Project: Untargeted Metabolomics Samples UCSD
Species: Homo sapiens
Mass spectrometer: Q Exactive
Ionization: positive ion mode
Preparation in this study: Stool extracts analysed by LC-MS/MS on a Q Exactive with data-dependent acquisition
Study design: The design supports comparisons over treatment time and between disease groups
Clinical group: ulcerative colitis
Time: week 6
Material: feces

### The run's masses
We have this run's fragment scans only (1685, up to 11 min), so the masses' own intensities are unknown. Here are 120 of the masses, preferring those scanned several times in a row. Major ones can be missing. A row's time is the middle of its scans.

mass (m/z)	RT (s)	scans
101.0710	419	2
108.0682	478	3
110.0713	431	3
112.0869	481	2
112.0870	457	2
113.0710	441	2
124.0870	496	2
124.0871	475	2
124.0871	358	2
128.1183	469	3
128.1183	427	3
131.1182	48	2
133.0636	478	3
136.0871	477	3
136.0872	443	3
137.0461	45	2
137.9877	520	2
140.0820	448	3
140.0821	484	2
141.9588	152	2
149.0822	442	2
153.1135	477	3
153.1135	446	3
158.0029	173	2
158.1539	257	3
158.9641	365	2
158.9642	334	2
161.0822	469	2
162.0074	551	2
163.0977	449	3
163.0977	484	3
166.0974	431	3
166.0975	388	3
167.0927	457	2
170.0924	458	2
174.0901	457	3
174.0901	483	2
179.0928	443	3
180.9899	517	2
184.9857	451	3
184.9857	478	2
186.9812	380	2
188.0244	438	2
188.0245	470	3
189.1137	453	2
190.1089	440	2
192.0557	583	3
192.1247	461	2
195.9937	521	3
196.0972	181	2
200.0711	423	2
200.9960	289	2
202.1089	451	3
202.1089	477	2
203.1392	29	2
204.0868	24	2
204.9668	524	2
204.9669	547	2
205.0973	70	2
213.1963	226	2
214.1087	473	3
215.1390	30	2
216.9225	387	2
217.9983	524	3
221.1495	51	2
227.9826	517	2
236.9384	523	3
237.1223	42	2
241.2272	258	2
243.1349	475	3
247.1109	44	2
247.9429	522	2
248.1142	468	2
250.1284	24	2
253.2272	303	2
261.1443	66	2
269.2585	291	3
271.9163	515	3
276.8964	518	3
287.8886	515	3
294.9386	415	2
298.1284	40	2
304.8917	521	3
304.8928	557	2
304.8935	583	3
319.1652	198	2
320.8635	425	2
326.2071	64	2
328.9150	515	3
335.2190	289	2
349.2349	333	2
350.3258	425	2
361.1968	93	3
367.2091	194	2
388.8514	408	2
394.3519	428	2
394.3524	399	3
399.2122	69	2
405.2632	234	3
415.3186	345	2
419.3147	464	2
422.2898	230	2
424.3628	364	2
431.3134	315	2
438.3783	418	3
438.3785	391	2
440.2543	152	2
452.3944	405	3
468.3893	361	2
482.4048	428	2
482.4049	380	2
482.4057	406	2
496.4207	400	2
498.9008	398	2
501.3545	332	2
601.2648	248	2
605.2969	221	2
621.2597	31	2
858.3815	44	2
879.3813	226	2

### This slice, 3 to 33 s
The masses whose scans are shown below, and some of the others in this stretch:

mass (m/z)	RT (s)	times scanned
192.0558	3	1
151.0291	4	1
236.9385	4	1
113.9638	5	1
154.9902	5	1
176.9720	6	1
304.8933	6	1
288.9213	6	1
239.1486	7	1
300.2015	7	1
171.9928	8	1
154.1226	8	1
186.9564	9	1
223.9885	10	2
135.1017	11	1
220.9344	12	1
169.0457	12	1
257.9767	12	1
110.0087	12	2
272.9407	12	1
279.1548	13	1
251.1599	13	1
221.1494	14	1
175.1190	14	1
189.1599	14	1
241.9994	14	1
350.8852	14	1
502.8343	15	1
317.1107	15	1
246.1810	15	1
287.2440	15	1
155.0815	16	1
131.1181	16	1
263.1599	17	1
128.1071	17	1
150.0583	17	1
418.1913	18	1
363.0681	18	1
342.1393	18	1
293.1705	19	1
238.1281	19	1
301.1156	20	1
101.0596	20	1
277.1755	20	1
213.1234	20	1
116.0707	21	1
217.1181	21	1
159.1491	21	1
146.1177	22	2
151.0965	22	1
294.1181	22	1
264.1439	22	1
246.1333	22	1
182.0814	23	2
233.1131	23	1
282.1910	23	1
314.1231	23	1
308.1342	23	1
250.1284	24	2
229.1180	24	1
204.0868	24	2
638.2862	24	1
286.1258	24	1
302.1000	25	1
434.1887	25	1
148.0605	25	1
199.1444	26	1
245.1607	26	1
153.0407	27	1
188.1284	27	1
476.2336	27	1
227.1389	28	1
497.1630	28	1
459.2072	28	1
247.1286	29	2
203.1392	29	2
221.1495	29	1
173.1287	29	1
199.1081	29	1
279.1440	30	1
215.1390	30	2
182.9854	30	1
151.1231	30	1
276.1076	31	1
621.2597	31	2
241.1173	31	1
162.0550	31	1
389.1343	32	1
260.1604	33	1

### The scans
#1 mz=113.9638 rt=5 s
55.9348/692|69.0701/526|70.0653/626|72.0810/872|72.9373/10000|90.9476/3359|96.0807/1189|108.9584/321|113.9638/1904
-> Probably not a sample metabolite as such: iron adduct ion, FeC2H4NO+. Confidence 0.97.

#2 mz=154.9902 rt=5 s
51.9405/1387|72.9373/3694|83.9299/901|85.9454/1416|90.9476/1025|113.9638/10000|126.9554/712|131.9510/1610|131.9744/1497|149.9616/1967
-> Reads as inorganic or metal-containing ion. Confidence 0.80.

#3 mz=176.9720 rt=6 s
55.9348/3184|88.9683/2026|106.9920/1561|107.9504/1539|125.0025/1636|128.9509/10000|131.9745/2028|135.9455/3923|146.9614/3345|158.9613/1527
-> Reads as inorganic or metal-containing ion. Confidence 0.80.

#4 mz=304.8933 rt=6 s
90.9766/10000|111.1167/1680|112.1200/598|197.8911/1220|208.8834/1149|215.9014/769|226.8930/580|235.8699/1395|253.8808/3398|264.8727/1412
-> Reads as inorganic or metal-containing ion. Confidence 0.80.

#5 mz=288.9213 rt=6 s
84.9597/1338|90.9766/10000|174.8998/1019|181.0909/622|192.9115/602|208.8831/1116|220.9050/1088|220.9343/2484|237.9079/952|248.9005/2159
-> Reads as inorganic or metal-containing ion. Confidence 0.80.

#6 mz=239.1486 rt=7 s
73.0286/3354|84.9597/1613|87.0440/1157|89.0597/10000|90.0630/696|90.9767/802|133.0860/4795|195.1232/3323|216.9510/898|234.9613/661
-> [M+H]+ of C10H22O6; best candidate, uncertain: pentaethylene glycol, OCCOCCOCCOCCOCCO. Confidence 0.61. Likely class: Organooxygen compounds.
Peak assignments: 73.0286 = C3H5O2+ | 87.0440 = C4H7O2+ | 89.0597 = C4H9O2+ loss of C6H14O4 | 133.0860 = C6H13O3+ loss of C4H10O3 | 195.1232 = C8H19O5+ loss of C2H4O
Possible structures for C10H22O6 [M+H]+ (probability): pentaethylene glycol, OCCOCCOCCOCCOCCO, p=61% | none of these, p=39%

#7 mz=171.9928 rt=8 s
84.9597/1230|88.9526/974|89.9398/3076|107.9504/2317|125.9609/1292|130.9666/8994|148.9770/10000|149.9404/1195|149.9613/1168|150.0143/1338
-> Reads as inorganic or metal-containing ion. Confidence 0.80.

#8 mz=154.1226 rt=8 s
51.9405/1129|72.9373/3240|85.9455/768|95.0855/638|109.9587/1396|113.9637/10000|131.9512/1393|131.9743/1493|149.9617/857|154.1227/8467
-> Reads as inorganic or metal-containing ion. Confidence 0.80.

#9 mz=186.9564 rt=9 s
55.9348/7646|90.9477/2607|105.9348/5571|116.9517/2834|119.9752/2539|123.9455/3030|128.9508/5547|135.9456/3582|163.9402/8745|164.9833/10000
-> Reads as inorganic or metal-containing ion. Confidence 0.80.

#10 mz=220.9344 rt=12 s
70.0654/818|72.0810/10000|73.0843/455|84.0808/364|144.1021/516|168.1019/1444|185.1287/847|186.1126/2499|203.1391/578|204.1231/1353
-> Reads as inorganic or metal-containing ion. A better scan would help confirm this. Confidence 0.78.

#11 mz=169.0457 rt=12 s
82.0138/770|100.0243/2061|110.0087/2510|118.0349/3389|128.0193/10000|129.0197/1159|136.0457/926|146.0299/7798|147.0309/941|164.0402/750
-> Probably not a sample metabolite as such: magnesium adduct ion, MgC5H9N2O3+. A better scan would help confirm this. Confidence 0.91.

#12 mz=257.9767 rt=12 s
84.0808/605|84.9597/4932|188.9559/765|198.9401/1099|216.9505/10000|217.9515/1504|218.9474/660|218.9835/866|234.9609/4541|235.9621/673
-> Reads as inorganic or metal-containing ion. Confidence 0.80.

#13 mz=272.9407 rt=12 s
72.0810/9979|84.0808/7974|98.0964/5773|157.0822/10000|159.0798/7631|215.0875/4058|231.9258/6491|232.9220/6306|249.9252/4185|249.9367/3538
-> Reads as inorganic or metal-containing ion. A better scan would help confirm this. Confidence 0.77.

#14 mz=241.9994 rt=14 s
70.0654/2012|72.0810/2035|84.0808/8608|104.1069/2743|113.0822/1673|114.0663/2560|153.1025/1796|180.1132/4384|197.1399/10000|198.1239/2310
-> Reads as inorganic or metal-containing ion. A better scan would help confirm this. Confidence 0.78.

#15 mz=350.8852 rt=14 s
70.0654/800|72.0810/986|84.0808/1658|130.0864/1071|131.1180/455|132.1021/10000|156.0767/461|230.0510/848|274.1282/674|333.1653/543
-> Low-mass fragments fit 132.1021 C6H14NO2+, 130.0864 C6H12NO2+, 84.0808 C5H10N+, 72.0810 C4H10N+, 70.0654 C4H8N+. Possible markers: 84.0808 (lysine or pipecolate immonium). Formula: undetermined. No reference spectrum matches.

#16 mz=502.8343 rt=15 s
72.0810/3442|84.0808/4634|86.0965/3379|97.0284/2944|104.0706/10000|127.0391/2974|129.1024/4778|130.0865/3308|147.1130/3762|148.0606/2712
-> Low-mass fragments fit 148.0606 C5H10NO4+, 147.1130 C6H15N2O2+, 130.0865 C6H12NO2+, 129.1024 C6H13N2O+, 127.0391 C6H7O3+, 104.0706 C4H10NO2+, 97.0284 C5H5O2+, 86.0965 C5H12N+, 84.0808 C5H10N+, 72.0810 C4H10N+. Possible markers: 86.0965 (leucine or isoleucine immonium), 84.0808 (lysine or pipecolate immonium). Formula: undetermined. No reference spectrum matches.

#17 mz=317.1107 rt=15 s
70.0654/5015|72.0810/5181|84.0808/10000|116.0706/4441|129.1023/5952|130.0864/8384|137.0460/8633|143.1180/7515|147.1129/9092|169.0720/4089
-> C11H22KN2O6+; most likely C11H22N2O6 as [M+K]+. No structure assigned. Confidence 0.90. Likely class: Carboxylic acids and derivatives. Another ion of the same compound would help confirm this.
Peak assignments: 70.0654 = C4H8N+ | 72.0810 = C4H10N+ | 84.0808 = C5H10N+ | 116.0706 = C5H10NO2+ | 129.1023 = C6H13N2O+ loss of C5H9KO5 | 130.0864 = C6H12NO2+ loss of C5H10KNO4 | 143.1180 = C7H15N2O+ loss of C4H7KO5 | 147.1129 = C6H15N2O2+ loss of C5H7KO4

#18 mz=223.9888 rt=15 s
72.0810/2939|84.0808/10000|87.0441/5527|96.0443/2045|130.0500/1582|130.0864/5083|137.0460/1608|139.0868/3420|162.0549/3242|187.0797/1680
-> Reads as inorganic or metal-containing ion. A better scan would help confirm this. Confidence 0.78.

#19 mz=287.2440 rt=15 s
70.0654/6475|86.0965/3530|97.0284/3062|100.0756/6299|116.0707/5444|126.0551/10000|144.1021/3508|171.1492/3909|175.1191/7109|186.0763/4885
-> [M+H]+ of C14H30N4O2; best candidate, uncertain: N1,N12-Diacetylspermine, CC(=O)NCCCNCCCCNCCCNC(C)=O. A better scan would help confirm this. Confidence 0.68.
Peak assignments: 70.0654 = C4H8N+ | 86.0965 = C5H12N+ | 97.0284 = C5H5O2+ | 100.0756 = C5H10NO+ loss of C9H21N3O | 116.0707 = C5H10NO2+ loss of C9H21N3 | 126.0551 = C6H8NO2+ | 144.1021 = C7H14NO2+ loss of C7H17N3 | 171.1492 = C9H19N2O+ loss of C5H12N2O | 175.1191 = C6H15N4O2+ loss of C8H16
Possible structures for C14H30N4O2 [M+H]+ (probability): N1,N12-Diacetylspermine, CC(=O)NCCCNCCCCNCCCNC(C)=O, p=68% | none of these, p=32%

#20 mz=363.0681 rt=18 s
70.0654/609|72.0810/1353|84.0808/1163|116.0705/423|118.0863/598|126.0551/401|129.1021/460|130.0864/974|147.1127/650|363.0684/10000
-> Low-mass fragments fit 147.1127 C6H15N2O2+, 130.0864 C6H12NO2+, 129.1021 C6H13N2O+, 126.0551 C6H8NO2+, 118.0863 C5H12NO2+, 116.0705 C5H10NO2+, 84.0808 C5H10N+, 72.0810 C4H10N+, 70.0654 C4H8N+. Possible markers: 84.0808 (lysine or pipecolate immonium), 70.0654 (proline immonium). Tentative formulas, best first: C13H19N2O6S2+, score 0.14; C9H17N4NaO8P+, score 0.13. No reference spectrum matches.

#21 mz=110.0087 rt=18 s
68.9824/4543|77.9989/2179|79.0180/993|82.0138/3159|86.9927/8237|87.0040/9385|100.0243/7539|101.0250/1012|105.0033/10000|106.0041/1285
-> Probably not a sample metabolite as such: magnesium adduct ion, MgC3H4NO2+. Confidence 0.96.

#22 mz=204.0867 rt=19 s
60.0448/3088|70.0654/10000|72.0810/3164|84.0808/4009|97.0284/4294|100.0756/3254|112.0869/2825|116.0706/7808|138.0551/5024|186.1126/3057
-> C8H14NO5+; most likely C8H13NO5 as [M+H]+. No structure assigned. Confidence 0.71.
Peak assignments: 60.0448 = C2H6NO+ loss of C6H8O4 | 70.0654 = C4H8N+ loss of C4H6O5 | 72.0810 = C4H10N+ loss of C4H4O5 | 84.0808 = C5H10N+ loss of C3H4O5 | 97.0284 = C5H5O2+ loss of C3H9NO3 | 100.0756 = C5H10NO+ loss of C3H4O4 | 116.0706 = C5H10NO2+ loss of C3H4O3 | 138.0551 = C7H8NO2+

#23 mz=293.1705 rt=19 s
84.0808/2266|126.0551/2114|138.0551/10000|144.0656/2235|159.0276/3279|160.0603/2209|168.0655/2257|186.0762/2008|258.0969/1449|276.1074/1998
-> Ion formula probably C12H25N2O6+. Confidence 0.70.
Peak assignments: 84.0808 = C5H10N+ | 126.0551 = C6H8NO2+ | 138.0551 = C7H8NO2+ | 144.0656 = C6H10NO3+ loss of C6H15NO3 | 160.0603 = C6H10NO4+ loss of C6H15NO2

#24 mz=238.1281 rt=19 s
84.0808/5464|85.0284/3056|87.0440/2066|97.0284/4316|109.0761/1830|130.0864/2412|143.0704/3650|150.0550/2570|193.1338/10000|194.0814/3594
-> Low-mass fragments fit 130.0864 C6H12NO2+, 109.0761 C6H9N2+, 87.0440 C4H7O2+, 84.0808 C5H10N+. Possible markers: 84.0808 (lysine or pipecolate immonium). Formula: undetermined. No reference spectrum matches.

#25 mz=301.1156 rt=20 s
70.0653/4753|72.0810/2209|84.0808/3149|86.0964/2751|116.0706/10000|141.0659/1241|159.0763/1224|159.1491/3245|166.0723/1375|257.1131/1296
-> Low-mass fragments fit 166.0723 C6H8N5O+, 159.1491 C8H19N2O+, 159.0763 C6H11N2O3+, 141.0659 C6H9N2O2+, 116.0706 C5H10NO2+, 86.0964 C5H12N+, 84.0808 C5H10N+, 72.0810 C4H10N+, 70.0653 C4H8N+. Possible markers: 86.0964 (leucine or isoleucine immonium), 84.0808 (lysine or pipecolate immonium), 70.0653 (proline immonium). Formula: undetermined. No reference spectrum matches.

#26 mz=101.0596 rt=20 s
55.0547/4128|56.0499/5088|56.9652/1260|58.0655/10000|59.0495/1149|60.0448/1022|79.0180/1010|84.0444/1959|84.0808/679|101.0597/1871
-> C5H9O2+; most likely C5H8O2 as [M+H]+. No structure assigned. Some main peaks are unassigned, so the spectrum may be mixed.

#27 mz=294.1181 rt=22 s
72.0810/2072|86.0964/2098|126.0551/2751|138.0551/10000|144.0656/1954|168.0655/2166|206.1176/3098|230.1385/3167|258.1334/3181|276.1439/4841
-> [M+H]+ of C11H19NO8; best candidate, uncertain: N-Acetylmuramic Acid, CC(=O)NC1C(O)OC(CO)C(O)C1OC(C)C(=O)O. Confidence 0.60. Likely class: Organooxygen compounds.
Peak assignments: 72.0810 = C4H10N+ | 86.0964 = C5H12N+ | 126.0551 = C6H8NO2+ loss of C5H12O6 | 138.0551 = C7H8NO2+ | 144.0656 = C6H10NO3+ loss of C5H10O5 | 168.0655 = C8H10NO3+
Possible structures for C11H19NO8 [M+H]+ (probability): N-Acetylmuramic Acid, CC(=O)NC1C(O)OC(CO)C(O)C1OC(C)C(=O)O, p=67% | none of these, p=33%

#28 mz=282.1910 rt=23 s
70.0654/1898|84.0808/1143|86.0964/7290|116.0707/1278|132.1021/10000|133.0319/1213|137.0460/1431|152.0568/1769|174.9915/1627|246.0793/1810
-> Ion formula probably C12H28NO6+. Confidence 0.80.
Peak assignments: 70.0654 = C4H8N+ | 84.0808 = C5H10N+ | 86.0964 = C5H12N+ loss of C7H16O6 | 116.0707 = C5H10NO2+ | 132.1021 = C6H14NO2+ loss of C6H14O4

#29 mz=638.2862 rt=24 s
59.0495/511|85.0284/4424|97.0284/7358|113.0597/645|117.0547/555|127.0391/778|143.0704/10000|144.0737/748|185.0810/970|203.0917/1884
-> C24H48NO18+; most likely C24H44O18 as [M+NH4]+. No structure assigned. Confidence 0.89.
Peak assignments: 59.0495 = C3H7O+ | 85.0284 = C4H5O2+ | 97.0284 = C5H5O2+ | 113.0597 = C6H9O2+ | 117.0547 = C5H9O3+ | 127.0391 = C6H7O3+ | 143.0704 = C7H11O3+ | 185.0810 = C9H13O4+ | 203.0917 = C9H15O5+

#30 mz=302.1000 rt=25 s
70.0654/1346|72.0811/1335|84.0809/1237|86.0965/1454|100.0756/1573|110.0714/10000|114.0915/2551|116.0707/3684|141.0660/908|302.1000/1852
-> C11H21KNO6+; most likely C11H21NO6 as [M+K]+. No structure assigned. Confidence 0.89. Likely class: Carboxylic acids and derivatives. Another ion of the same compound would help confirm this.
Peak assignments: 70.0654 = C4H8N+ | 72.0811 = C4H10N+ | 84.0809 = C5H10N+ | 86.0965 = C5H12N+ | 100.0756 = C5H10NO+ | 114.0915 = C6H12NO+ loss of C5H9KO5 | 116.0707 = C5H10NO2+ loss of C6H11KO4 | 302.1000 = C11H21KNO6+ precursor

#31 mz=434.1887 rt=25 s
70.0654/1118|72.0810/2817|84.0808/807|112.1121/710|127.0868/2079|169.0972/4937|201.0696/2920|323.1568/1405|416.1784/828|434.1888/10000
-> C17H32N5O4S2+; most likely C17H31N5O4S2 as [M+H]+. No structure assigned. Confidence 0.87. Likely class: Carboxylic acids and derivatives.
Peak assignments: 70.0654 = C4H8N+ | 72.0810 = C4H10N+ | 84.0808 = C5H10N+ | 112.1121 = C7H14N+ | 127.0868 = C6H11N2O+ | 169.0972 = C8H13N2O2+ | 323.1568 = C12H27N4O2S2+ loss of C5H5NO2 | 416.1784 = C17H30N5O3S2+ loss of H2O | 434.1888 = C17H32N5O4S2+ precursor

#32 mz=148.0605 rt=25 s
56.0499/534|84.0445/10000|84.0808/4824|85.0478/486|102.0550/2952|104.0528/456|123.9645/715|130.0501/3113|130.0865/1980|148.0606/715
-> The ion is C5H10NO4+. May be an in-source fragment. Confidence 1.00.
Peak assignments: 56.0499 = C3H6N+ loss of C2H4O4 | 84.0445 = C4H6NO+ loss of CH2O2 + H2O | 102.0550 = C4H8NO2+ loss of CH2O2 | 130.0501 = C5H8NO3+ loss of H2O | 148.0606 = C5H10NO4+ precursor

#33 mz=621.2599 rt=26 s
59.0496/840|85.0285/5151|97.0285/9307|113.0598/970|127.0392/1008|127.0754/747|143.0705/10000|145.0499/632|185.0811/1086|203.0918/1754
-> Ion formula probably C24H45O18+. Confidence 0.81. Likely class: Organooxygen compounds.
Peak assignments: 59.0496 = C3H7O+ | 85.0285 = C4H5O2+ | 97.0285 = C5H5O2+ | 113.0598 = C6H9O2+ | 127.0392 = C6H7O3+ | 127.0754 = C7H11O2+ | 143.0705 = C7H11O3+ | 145.0499 = C6H9O4+ | 185.0811 = C9H13O4+ | 203.0918 = C9H15O5+

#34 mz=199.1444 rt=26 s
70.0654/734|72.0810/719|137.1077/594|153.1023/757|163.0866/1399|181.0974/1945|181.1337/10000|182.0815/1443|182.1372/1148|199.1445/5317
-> C10H19N2O2+; most likely C10H18N2O2 as [M+H]+. No structure assigned. Confidence 0.73.
Peak assignments: 70.0654 = C4H8N+ loss of C6H11NO2 | 72.0810 = C4H10N+ loss of C6H9NO2 | 137.1077 = C8H13N2+ loss of C2H6O2 | 153.1023 = C8H13N2O+ loss of C2H6O | 181.1337 = C10H17N2O+ loss of H2O | 199.1445 = C10H19N2O2+ precursor

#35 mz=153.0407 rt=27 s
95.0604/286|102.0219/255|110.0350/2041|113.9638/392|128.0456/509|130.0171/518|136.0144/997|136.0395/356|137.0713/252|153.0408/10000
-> [M+H]+ of C5H4N4O2; best candidate, uncertain: Oxypurinol, O=c1nc2[nH][nH]cc-2c(=O)[nH]1. Confidence 0.56.
Peak assignments: 110.0350 = C4H4N3O+ loss of HNCO | 153.0408 = C5H5N4O2+ precursor
Possible structures for C5H4N4O2 [M+H]+ (probability): Oxypurinol, O=c1nc2[nH][nH]cc-2c(=O)[nH]1, p=56% | 7-hydroxy-1H-purin-6-one, O=c1[nH]cnc2ncn(O)c12, p=5% | none of these, p=39%

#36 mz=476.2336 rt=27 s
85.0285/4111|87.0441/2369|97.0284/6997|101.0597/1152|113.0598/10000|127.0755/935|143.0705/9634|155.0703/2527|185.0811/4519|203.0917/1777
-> C18H38NO13+; most likely C18H34O13 as [M+NH4]+. No structure assigned. Confidence 0.88.
Peak assignments: 85.0285 = C4H5O2+ | 87.0441 = C4H7O2+ | 97.0284 = C5H5O2+ | 101.0597 = C5H9O2+ | 113.0598 = C6H9O2+ | 127.0755 = C7H11O2+ | 143.0705 = C7H11O3+ | 155.0703 = C8H11O3+ | 185.0811 = C9H13O4+ | 203.0917 = C9H15O5+

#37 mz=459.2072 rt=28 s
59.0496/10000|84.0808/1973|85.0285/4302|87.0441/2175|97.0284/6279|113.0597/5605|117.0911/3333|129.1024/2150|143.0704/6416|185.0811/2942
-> Comes out with scan 36, and the two masses fit one molecule, C18H34O13, as [M+NH4]+ there and [M+H]+ here. Going by this scan only: Low-mass fragments fit 143.0704 C7H11O3+, 129.1024 C6H13N2O+, 117.0911 C6H13O2+, 113.0597 C6H9O2+, 97.0284 C5H5O2+, 87.0441 C4H7O2+, 85.0285 C4H5O2+, 84.0808 C5H10N+, 59.0496 C3H7O+. Possible markers: 84.0808 (lysine or pipecolate immonium). Formula: undetermined. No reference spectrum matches.

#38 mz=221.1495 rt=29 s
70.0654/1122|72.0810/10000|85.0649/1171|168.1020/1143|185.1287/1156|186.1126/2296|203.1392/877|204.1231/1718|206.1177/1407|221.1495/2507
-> C9H21N2O4+; most likely C9H20N2O4 as [M+H]+. No structure assigned. Confidence 0.94. Likely class: Organooxygen compounds.
Peak assignments: 70.0654 = C4H8N+ loss of C5H13NO4 | 72.0810 = C4H10N+ loss of C5H11NO4 | 85.0649 = C5H9O+ loss of C4H12N2O3 | 168.1020 = C9H14NO2+ loss of 2 H2O + NH3 | 185.1287 = C9H17N2O2+ loss of 2 H2O | 186.1126 = C9H16NO3+ loss of H2O + NH3 | 203.1392 = C9H19N2O3+ loss of H2O | 204.1231 = C9H18NO4+ loss of NH3 | 221.1495 = C9H21N2O4+ precursor
Possible structures for C9H20N2O4 [M+H]+ (probability): NCCCCNCC(=O)C(O)C(O)CO (in silico), p=18% | 2-(4-aminobutylamino)oxane-3,4,5-triol, NCCCCNC1OCC(O)C(O)C1O, p=7% | none of these, p=75%

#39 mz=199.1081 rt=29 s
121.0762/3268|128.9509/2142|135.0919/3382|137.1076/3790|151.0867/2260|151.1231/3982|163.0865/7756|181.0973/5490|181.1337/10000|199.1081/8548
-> C9H15N2O3+; most likely C9H14N2O3 as [M+H]+. No structure assigned. Confidence 0.84.
Peak assignments: 121.0762 = C7H9N2+ loss of C2H6O3 | 135.0919 = C8H11N2+ loss of CH2O2 + H2O | 137.1076 = C8H13N2+ loss of CH2O3 | 151.0867 = C8H11N2O+ loss of CH4O2 | 163.0865 = C9H11N2O+ loss of 2 H2O | 181.0973 = C9H13N2O2+ loss of H2O | 199.1081 = C9H15N2O3+ precursor
Possible structures for C9H14N2O3 [M+H]+ (probability): 2-Methyl-3-(2',3',4'-trihydroxybutyl)pyrazine, Cc1nccnc1CC(O)C(O)CO, p=33% | 4-(6-methylpyrazin-2-yl)butane-1,2,3-triol, Cc1cncc(CC(O)C(O)CO)n1, p=4% | none of these, p=63%

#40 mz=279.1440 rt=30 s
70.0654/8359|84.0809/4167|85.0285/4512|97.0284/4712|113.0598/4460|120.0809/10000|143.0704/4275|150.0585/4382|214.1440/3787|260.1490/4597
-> Low-mass fragments fit 143.0704 C7H11O3+, 120.0809 C8H10N+, 113.0598 C6H9O2+, 85.0285 C4H5O2+, 84.0809 C5H10N+, 70.0654 C4H8N+. Possible markers: 120.0809 (phenylalanine immonium), 84.0809 (lysine or pipecolate immonium), 70.0654 (proline immonium). Formula: undetermined. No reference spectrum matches.

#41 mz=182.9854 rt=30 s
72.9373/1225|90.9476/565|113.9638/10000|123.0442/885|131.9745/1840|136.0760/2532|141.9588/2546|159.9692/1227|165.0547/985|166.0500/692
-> Probably not a sample metabolite as such: iron adduct ion, FeC5H7N2O2+. Confidence 0.77.

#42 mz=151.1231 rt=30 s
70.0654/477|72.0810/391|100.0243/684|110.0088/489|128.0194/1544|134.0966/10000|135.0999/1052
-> Ion formula probably C9H15N2+. The call may need more than this one scan. Confidence 0.82.
Peak assignments: 70.0654 = C4H8N+ loss of C5H7N | 134.0966 = C9H12N+ loss of NH3

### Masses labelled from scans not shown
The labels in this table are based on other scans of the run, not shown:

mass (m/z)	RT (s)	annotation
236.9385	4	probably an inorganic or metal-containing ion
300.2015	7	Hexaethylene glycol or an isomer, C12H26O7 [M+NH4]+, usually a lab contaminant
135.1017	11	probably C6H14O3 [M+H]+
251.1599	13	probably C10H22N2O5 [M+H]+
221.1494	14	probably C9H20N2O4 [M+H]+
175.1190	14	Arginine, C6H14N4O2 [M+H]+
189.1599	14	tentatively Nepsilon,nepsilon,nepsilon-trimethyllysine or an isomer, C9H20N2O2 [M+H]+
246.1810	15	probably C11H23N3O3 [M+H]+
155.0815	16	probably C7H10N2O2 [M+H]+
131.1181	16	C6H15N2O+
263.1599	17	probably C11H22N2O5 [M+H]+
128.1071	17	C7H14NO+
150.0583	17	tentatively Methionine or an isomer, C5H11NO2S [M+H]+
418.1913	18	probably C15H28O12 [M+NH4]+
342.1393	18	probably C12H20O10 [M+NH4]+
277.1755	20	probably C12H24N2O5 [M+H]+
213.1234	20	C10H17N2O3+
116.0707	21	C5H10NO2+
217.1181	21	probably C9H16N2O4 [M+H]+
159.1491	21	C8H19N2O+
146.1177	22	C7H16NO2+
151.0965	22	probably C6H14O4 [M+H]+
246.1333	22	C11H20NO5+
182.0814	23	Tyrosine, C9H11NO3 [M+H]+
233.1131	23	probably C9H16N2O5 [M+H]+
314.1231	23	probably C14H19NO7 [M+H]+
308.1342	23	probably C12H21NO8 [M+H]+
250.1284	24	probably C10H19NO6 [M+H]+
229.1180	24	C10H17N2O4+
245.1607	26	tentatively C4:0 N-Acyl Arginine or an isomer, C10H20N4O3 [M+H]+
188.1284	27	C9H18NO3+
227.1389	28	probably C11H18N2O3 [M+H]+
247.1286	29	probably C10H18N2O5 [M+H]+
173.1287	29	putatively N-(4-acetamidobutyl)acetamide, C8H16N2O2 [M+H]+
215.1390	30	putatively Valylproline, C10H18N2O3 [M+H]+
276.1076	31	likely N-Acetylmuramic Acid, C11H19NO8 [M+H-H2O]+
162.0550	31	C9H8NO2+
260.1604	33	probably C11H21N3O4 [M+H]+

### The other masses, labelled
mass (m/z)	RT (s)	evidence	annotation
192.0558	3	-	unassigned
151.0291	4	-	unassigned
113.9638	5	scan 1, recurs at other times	probably an iron adduct ion (perhaps background, or a peak's tail)
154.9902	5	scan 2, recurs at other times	probably an inorganic or metal-containing ion (perhaps background, or a peak's tail)
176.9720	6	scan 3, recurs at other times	probably an inorganic or metal-containing ion (perhaps background, or a peak's tail)
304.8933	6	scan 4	probably an inorganic or metal-containing ion
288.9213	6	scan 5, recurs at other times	probably an inorganic or metal-containing ion (perhaps background, or a peak's tail)
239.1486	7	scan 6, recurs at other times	tentatively pentaethylene glycol, C10H22O6 [M+H]+, usually a lab contaminant (perhaps background, or a peak's tail)
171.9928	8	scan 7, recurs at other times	probably an inorganic or metal-containing ion (perhaps background, or a peak's tail)
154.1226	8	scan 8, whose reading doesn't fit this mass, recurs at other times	unassigned (perhaps background, or a peak's tail)
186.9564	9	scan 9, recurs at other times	probably an inorganic or metal-containing ion (perhaps background, or a peak's tail)
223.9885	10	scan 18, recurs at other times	probably an inorganic or metal-containing ion (perhaps background, or a peak's tail)
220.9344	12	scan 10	probably an inorganic or metal-containing ion
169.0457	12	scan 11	probably a magnesium adduct ion
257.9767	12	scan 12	probably an inorganic or metal-containing ion
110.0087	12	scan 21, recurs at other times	probably a magnesium adduct ion (perhaps background, or a peak's tail)
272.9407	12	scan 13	probably an inorganic or metal-containing ion
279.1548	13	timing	probably [M+H]+ of the molecule that gives 317.1107 (C11H22N2O6)
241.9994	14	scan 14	probably an inorganic or metal-containing ion
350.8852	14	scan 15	unassigned
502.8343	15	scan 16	unassigned
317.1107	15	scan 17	probably C11H22N2O6 [M+K]+
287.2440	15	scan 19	tentatively N1,N12-Diacetylspermine, C14H30N4O2 [M+H]+
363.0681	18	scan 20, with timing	probably [M+K]+ of the molecule that gives 342.1393 (C12H20O10)
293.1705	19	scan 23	tentatively C12H25N2O6+
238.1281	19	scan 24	unassigned
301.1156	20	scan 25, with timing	probably [M+K]+ of the molecule that gives 263.1599 (C11H22N2O5)
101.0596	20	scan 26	probably C5H8O2 [M+H]+ (the spectrum may be mixed)
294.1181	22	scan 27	tentatively N-Acetylmuramic Acid, C11H19NO8 [M+H]+
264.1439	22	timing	probably [M+H]+ of the molecule that gives 302.1000 (C11H21NO6)
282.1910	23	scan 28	tentatively C12H28NO6+
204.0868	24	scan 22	probably C8H13NO5 [M+H]+
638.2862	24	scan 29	probably C24H44O18 [M+NH4]+
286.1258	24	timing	probably [M+Na]+ of the molecule that gives 302.1000 (C11H21NO6)
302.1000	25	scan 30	probably C11H21NO6 [M+K]+
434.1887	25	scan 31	probably C17H31N5O4S2 [M+H]+
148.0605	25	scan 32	C5H10NO4+
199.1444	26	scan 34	probably C10H18N2O2 [M+H]+
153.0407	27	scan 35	tentatively Oxypurinol, C5H4N4O2 [M+H]+
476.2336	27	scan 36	probably C18H34O13 [M+NH4]+
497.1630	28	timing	probably [M+K]+ of the molecule that gives 476.2336 (C18H34O13)
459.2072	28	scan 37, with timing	probably [M+H]+ of the molecule that gives 476.2336 (C18H34O13)
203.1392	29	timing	probably [M+H-H2O]+ of the molecule that gives 221.1495 (C9H20N2O4)
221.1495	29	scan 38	probably C9H20N2O4 [M+H]+
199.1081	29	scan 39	probably C9H14N2O3 [M+H]+
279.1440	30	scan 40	unassigned
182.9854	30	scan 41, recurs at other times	probably an iron adduct ion (perhaps background, or a peak's tail)
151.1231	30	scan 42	tentatively C9H15N2+
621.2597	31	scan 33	tentatively C24H45O18+
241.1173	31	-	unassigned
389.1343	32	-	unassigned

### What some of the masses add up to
- At 15 s, 2 masses probably come from one molecule, C11H22N2O6: 317.1107 [M+K]+ and 279.1548 [M+H]+.
- At 17 s, 2 masses probably come from one molecule, C11H22N2O5: 263.1599 [M+H]+ and 301.1156 [M+K]+.
- At 18 s, 2 masses probably come from one molecule, C12H20O10: 342.1393 [M+NH4]+ and 363.0681 [M+K]+.
- At 25 s, 3 masses probably come from one molecule, C11H21NO6: 302.1000 [M+K]+, 264.1439 [M+H]+ and 286.1258 [M+Na]+.
- At 27 s, 3 masses probably come from one molecule, C18H34O13: 476.2336 [M+NH4]+, 459.2072 [M+H]+ and 497.1630 [M+K]+.
- At 29 s, 2 masses probably come from one molecule, C9H20N2O4: 221.1495 [M+H]+ and 203.1392 [M+H-H2O]+.